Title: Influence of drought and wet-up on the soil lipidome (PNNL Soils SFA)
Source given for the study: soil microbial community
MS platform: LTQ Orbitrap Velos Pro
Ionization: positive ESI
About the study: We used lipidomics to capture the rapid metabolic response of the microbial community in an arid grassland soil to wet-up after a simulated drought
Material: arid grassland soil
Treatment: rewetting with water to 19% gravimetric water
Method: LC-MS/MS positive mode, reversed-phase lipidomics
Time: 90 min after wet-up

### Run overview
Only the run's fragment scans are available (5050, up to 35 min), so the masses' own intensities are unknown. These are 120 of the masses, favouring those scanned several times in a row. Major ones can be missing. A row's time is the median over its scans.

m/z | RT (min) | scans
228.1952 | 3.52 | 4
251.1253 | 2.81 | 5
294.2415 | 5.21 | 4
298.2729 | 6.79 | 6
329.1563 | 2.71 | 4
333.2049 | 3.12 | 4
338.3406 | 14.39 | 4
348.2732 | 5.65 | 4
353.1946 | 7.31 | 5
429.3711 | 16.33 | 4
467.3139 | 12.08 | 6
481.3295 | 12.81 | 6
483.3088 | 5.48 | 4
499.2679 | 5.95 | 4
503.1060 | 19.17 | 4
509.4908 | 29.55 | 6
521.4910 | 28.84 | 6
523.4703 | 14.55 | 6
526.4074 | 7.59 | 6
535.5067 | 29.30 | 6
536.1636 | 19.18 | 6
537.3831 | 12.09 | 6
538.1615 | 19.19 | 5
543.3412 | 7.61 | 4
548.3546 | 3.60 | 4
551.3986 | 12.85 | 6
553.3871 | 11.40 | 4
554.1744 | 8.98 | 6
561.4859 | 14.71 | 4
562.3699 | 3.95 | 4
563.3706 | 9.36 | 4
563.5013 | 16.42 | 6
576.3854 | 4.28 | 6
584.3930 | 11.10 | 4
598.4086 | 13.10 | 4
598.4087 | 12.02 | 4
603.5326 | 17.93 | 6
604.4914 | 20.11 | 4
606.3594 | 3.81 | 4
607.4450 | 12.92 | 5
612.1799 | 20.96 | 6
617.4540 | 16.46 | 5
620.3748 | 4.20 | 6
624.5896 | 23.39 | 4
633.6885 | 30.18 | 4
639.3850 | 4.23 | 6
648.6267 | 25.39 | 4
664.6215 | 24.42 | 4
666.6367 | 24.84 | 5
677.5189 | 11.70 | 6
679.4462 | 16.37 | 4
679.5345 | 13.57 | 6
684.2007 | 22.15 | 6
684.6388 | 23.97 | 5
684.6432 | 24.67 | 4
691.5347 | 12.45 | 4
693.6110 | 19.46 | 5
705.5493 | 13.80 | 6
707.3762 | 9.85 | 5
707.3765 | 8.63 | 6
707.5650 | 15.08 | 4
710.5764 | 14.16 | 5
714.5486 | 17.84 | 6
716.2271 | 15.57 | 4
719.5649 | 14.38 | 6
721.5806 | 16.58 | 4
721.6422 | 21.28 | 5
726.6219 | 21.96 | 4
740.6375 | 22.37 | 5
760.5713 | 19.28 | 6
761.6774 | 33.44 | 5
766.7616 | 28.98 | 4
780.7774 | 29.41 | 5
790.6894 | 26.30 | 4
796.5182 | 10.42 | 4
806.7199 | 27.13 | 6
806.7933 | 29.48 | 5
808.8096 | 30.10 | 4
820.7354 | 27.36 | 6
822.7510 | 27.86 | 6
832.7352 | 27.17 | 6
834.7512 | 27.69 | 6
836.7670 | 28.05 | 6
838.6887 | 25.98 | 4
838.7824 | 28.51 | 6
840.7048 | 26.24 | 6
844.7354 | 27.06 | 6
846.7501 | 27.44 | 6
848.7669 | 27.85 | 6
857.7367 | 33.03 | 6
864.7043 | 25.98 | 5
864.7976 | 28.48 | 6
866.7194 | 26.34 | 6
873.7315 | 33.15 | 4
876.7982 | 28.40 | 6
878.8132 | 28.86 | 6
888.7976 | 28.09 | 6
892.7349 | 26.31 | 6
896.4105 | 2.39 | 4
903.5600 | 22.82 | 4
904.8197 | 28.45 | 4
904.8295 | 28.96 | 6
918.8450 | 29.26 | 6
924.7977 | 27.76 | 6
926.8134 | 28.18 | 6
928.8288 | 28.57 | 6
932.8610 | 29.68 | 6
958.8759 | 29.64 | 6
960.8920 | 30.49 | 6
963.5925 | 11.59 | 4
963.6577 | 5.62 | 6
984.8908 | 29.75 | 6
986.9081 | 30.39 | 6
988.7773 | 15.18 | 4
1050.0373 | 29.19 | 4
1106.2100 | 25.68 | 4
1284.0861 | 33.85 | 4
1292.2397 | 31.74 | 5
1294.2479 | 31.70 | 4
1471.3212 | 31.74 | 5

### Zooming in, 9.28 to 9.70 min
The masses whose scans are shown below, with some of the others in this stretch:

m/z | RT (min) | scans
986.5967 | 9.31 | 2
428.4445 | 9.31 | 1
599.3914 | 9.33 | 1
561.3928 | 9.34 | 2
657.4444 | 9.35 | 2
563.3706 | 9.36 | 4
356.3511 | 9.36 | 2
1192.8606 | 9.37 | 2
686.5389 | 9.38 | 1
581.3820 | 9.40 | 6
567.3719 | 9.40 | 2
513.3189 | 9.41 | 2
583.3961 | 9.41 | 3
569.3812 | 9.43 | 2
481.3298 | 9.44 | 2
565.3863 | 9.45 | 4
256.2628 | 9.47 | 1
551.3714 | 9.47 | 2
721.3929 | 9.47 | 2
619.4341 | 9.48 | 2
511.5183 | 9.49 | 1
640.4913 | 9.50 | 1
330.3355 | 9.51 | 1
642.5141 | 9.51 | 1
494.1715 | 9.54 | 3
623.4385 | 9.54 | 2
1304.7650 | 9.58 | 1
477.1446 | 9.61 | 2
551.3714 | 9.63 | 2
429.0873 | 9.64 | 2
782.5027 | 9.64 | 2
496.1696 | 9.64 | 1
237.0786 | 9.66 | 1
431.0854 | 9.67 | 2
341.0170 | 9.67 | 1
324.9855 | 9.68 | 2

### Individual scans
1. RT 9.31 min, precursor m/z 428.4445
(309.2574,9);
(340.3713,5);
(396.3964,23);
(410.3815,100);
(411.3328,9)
Ion formula probably C27H58NO2+.

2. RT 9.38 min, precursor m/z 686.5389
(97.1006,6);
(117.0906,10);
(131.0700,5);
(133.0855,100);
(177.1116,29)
Tentatively CCCCCCCCCCCCCCCOCCOCCOCCOCCOCCOCCOCCOCCOCCOCCO or a related isomer (C35H72O11, [M+NH4]+). Class: Organooxygen compounds.
Peak assignments:
97.1006 C7H13+
117.0906 C6H13O2+
131.0700 C6H11O3+
133.0855 C6H13O3+
177.1116 C8H17O4+

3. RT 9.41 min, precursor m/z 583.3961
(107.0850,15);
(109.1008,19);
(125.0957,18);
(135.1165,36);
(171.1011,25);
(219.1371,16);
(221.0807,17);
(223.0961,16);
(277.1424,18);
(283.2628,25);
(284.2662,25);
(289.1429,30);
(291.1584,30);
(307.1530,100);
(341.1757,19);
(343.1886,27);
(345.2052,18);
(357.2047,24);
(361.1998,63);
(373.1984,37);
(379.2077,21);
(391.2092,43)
Ion formula probably C36H55O6+.
Peak assignments:
107.0850 C8H11+
109.1008 C8H13+
125.0957 C8H13O+
135.1165 C10H15+
171.1011 C9H15O3+
219.1371 C14H19O2+
221.0807 C12H13O4+
223.0961 C12H15O4+
277.1424 C16H21O4+
283.2628 C18H35O2+
289.1429 C17H21O4+
291.1584 C17H23O4+
307.1530 C17H23O5+
343.1886 C21H27O4+
345.2052 C21H29O4+
357.2047 C22H29O4+
361.1998 C21H29O5+
373.1984 C22H29O5+
391.2092 C22H31O6+

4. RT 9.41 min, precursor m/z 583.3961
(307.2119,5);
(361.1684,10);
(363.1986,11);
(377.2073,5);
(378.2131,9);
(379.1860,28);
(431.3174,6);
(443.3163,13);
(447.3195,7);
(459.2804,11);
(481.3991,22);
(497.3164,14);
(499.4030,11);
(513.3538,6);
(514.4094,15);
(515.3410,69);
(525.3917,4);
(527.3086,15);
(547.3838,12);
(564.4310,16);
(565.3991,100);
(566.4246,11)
The ion is C36H55O6+. This scan alone may not settle the call. Some main peaks are unassigned, so the spectrum may be mixed.

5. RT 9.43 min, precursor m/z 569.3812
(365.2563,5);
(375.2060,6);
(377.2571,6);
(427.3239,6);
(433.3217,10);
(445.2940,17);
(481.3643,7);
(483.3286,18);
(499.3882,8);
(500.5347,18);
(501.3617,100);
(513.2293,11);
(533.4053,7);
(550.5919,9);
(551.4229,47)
The ion is C35H53O6+. This scan alone may not settle the call.

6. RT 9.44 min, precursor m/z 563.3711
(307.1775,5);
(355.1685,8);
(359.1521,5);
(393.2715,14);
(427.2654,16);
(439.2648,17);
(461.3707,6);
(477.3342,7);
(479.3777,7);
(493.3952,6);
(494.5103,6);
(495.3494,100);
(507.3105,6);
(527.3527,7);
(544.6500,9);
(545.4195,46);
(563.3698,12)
Ion formula probably C36H51O5+. This ion alone may not settle the call.

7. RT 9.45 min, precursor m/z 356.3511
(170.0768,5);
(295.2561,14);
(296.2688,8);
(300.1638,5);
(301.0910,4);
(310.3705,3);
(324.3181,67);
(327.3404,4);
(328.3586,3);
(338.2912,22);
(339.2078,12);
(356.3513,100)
Ion formula probably C22H46NO2+. Some main peaks are unassigned, so the spectrum may be mixed.

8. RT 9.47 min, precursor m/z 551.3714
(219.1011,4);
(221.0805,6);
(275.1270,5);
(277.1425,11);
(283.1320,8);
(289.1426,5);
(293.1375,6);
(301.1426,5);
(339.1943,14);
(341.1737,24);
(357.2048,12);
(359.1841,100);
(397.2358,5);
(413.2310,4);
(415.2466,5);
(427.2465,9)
C35H51O5+; most likely C35H50O5 as [M+H]+. No structure assigned. Class: Prenol lipids.
Peak assignments:
219.1011 C13H15O3+
221.0805 C12H13O4+
275.1270 C16H19O4+
277.1425 C16H21O4+
283.1320 C18H19O3+
289.1426 C17H21O4+
293.1375 C16H21O5+
301.1426 C18H21O4+
339.1943 C22H27O3+
341.1737 C21H25O4+
357.2048 C22H29O4+
359.1841 C21H27O5+
397.2358 C25H33O4+
413.2310 C25H33O5+
415.2466 C25H35O5+
427.2465 C26H35O5+

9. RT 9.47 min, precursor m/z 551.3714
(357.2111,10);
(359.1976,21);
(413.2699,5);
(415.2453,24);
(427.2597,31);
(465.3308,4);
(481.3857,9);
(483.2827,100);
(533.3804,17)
Ion formula probably C35H51O5+. This scan alone may not settle the call. Some main peaks are unassigned, so the spectrum may be mixed.

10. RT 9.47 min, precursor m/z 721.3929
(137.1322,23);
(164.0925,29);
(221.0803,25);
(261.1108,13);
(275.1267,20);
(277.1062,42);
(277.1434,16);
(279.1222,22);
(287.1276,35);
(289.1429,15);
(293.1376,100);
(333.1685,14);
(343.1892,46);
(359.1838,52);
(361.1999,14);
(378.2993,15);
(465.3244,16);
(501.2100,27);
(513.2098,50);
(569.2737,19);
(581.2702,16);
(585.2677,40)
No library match. No formula scored well. By mass alone: 164.0925 C7H10N5+, 137.1322 C10H17+.

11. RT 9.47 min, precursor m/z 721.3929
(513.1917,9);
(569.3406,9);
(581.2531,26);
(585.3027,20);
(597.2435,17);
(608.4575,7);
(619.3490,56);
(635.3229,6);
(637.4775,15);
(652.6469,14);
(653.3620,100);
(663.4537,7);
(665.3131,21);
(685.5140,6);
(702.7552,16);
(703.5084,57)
Ion formula probably C43H53N4O6+.

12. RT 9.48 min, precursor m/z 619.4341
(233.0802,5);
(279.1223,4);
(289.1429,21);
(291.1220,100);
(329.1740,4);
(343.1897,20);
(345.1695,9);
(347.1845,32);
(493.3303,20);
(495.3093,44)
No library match. Formula candidates: C40H59O5+ 0.64. The first would be C40H58O5 as [M+H]+. Under C40H59O5+: peaks explained: 495.3093 C31H43O5+, 493.3303 C32H45O4+, 347.1845 C20H27O5+, 345.1695 C20H25O5+, 343.1897 C21H27O4+, 329.1740 C20H25O4+, 291.1220 C16H19O5+, 289.1429 C17H21O4+, 279.1223 C15H19O5+, 233.0802 C13H13O4+.

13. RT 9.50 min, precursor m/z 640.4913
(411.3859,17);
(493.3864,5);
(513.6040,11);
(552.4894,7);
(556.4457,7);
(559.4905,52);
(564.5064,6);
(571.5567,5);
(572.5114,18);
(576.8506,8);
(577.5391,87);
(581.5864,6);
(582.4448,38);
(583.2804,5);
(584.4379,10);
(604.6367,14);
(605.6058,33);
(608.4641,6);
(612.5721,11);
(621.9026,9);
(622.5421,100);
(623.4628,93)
Ion formula probably C40H66NO5+. Some main peaks are unassigned, so the spectrum may be mixed.

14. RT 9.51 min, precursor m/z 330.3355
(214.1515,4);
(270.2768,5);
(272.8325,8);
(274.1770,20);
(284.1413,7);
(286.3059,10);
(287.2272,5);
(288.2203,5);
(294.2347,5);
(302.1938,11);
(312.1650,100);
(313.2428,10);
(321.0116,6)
Ion formula probably C20H44NO2+.

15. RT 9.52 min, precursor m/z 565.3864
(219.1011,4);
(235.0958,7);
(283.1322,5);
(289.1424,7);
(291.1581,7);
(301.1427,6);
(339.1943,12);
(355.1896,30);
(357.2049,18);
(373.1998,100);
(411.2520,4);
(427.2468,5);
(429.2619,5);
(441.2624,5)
Ion formula probably C36H53O5+. Class: Prenol lipids.
Peak assignments:
219.1011 C13H15O3+
235.0958 C13H15O4+
283.1322 C18H19O3+
289.1424 C17H21O4+
291.1581 C17H23O4+
301.1427 C18H21O4+
339.1943 C22H27O3+
355.1896 C22H27O4+
357.2049 C22H29O4+
373.1998 C22H29O5+
411.2520 C26H35O4+
427.2468 C26H35O5+
429.2619 C26H37O5+
441.2624 C27H37O5+

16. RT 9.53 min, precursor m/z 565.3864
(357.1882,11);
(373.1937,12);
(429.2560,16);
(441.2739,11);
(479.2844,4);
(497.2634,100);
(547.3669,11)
Ion formula probably C36H53O5+. This scan alone may not settle the call. Some main peaks are unassigned, so the spectrum may be mixed.

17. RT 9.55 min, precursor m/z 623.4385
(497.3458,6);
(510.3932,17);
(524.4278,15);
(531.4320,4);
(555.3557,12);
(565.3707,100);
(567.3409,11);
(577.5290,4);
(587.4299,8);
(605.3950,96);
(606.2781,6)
Ion formula probably C38H59N2O5+. This scan alone may not settle the call.

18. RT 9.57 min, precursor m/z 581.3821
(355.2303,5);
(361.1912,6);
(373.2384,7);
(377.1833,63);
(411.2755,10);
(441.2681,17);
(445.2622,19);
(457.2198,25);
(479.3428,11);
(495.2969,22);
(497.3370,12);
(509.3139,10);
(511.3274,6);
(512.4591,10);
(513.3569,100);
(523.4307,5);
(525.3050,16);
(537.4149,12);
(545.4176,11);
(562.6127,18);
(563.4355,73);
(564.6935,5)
Ion formula probably C36H53O6+. This scan alone may not settle the call. Some main peaks are unassigned, so the spectrum may be mixed.

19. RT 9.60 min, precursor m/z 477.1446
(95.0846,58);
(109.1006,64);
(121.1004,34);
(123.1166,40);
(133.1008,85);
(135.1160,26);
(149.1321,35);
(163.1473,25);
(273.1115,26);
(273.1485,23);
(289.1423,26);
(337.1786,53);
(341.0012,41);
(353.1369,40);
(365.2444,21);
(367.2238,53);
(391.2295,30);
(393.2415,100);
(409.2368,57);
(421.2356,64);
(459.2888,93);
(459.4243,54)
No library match. No formula scored well. By mass alone: 163.1473 C12H19+, 149.1321 C11H17+, 135.1160 C10H15+, 133.1008 C10H13+, 123.1166 C9H15+, 121.1004 C9H13+, 109.1006 C8H13+, 95.0846 C7H11+.

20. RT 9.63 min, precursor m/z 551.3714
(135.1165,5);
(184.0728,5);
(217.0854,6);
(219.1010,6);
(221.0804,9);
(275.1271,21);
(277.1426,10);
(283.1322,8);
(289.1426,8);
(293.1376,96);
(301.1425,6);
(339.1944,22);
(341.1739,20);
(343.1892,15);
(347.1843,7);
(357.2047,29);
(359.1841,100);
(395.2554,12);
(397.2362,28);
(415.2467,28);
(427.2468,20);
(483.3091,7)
Ion formula probably C35H51O5+. Class: Prenol lipids.
Peak assignments:
135.1165 C10H15+
217.0854 C13H13O3+
219.1010 C13H15O3+
221.0804 C12H13O4+
275.1271 C16H19O4+
277.1426 C16H21O4+
283.1322 C18H19O3+
289.1426 C17H21O4+
293.1376 C16H21O5+
301.1425 C18H21O4+
339.1944 C22H27O3+
341.1739 C21H25O4+
343.1892 C21H27O4+
347.1843 C20H27O5+
357.2047 C22H29O4+
359.1841 C21H27O5+
395.2554 C26H35O3+
397.2362 C25H33O4+
415.2467 C25H35O5+
427.2468 C26H35O5+
483.3091 C30H43O5+ (loss of C5H8)

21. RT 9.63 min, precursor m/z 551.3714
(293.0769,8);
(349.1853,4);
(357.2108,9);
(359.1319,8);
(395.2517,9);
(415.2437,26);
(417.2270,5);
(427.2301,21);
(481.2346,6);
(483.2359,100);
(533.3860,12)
Ion formula probably C35H51O5+. This scan alone may not settle the call. Some main peaks are unassigned, so the spectrum may be mixed.

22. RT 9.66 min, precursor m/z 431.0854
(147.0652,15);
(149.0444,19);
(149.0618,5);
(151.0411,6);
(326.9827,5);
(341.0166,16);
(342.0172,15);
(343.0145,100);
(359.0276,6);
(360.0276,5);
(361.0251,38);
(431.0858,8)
Likely metal adduct ion.

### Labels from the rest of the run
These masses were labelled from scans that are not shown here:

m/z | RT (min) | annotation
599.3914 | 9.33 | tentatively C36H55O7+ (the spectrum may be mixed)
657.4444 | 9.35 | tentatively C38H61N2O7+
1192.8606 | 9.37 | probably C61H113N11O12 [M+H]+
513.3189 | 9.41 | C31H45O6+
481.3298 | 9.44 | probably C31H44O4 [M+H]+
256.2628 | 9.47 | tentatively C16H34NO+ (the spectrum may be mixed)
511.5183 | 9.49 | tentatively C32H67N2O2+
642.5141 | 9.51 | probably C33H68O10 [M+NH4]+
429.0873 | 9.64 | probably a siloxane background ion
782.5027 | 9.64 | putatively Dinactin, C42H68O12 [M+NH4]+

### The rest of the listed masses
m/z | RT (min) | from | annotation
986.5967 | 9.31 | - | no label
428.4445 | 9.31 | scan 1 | tentatively C27H58NO2+
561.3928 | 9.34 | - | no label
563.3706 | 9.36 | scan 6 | tentatively C36H51O5+
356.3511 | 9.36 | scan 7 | tentatively C22H46NO2+ (the spectrum may be mixed)
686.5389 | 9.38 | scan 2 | tentatively CCCCCCCCCCCCCCCOCCOCCOCCOCCOCCOCCOCCOCCOCCOCCO or an isomer, C35H72O11 [M+NH4]+, usually a lab contaminant
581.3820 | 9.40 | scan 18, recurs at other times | tentatively C36H53O6+ (the spectrum may be mixed) (perhaps background, or a peak's tail)
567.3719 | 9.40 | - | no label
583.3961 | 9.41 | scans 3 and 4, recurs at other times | tentatively C36H55O6+ (perhaps background, or a peak's tail)
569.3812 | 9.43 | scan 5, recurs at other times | probably C35H53O6+ (perhaps background, or a peak's tail)
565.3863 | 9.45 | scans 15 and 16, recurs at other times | tentatively C36H53O5+ (perhaps background, or a peak's tail)
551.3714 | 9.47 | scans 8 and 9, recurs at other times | probably C35H50O5 [M+H]+ (perhaps background, or a peak's tail)
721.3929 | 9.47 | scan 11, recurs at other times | tentatively C43H53N4O6+ (perhaps background, or a peak's tail)
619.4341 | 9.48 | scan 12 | no label
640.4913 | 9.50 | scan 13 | tentatively C40H66NO5+ (the spectrum may be mixed)
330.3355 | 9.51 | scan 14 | tentatively C20H44NO2+
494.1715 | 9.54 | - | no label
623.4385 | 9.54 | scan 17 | tentatively C38H59N2O5+
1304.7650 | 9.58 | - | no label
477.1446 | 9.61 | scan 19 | no label
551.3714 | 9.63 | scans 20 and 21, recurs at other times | tentatively C35H51O5+ (perhaps background, or a peak's tail)
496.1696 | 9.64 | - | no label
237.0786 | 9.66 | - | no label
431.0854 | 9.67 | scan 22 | probably a metal adduct ion
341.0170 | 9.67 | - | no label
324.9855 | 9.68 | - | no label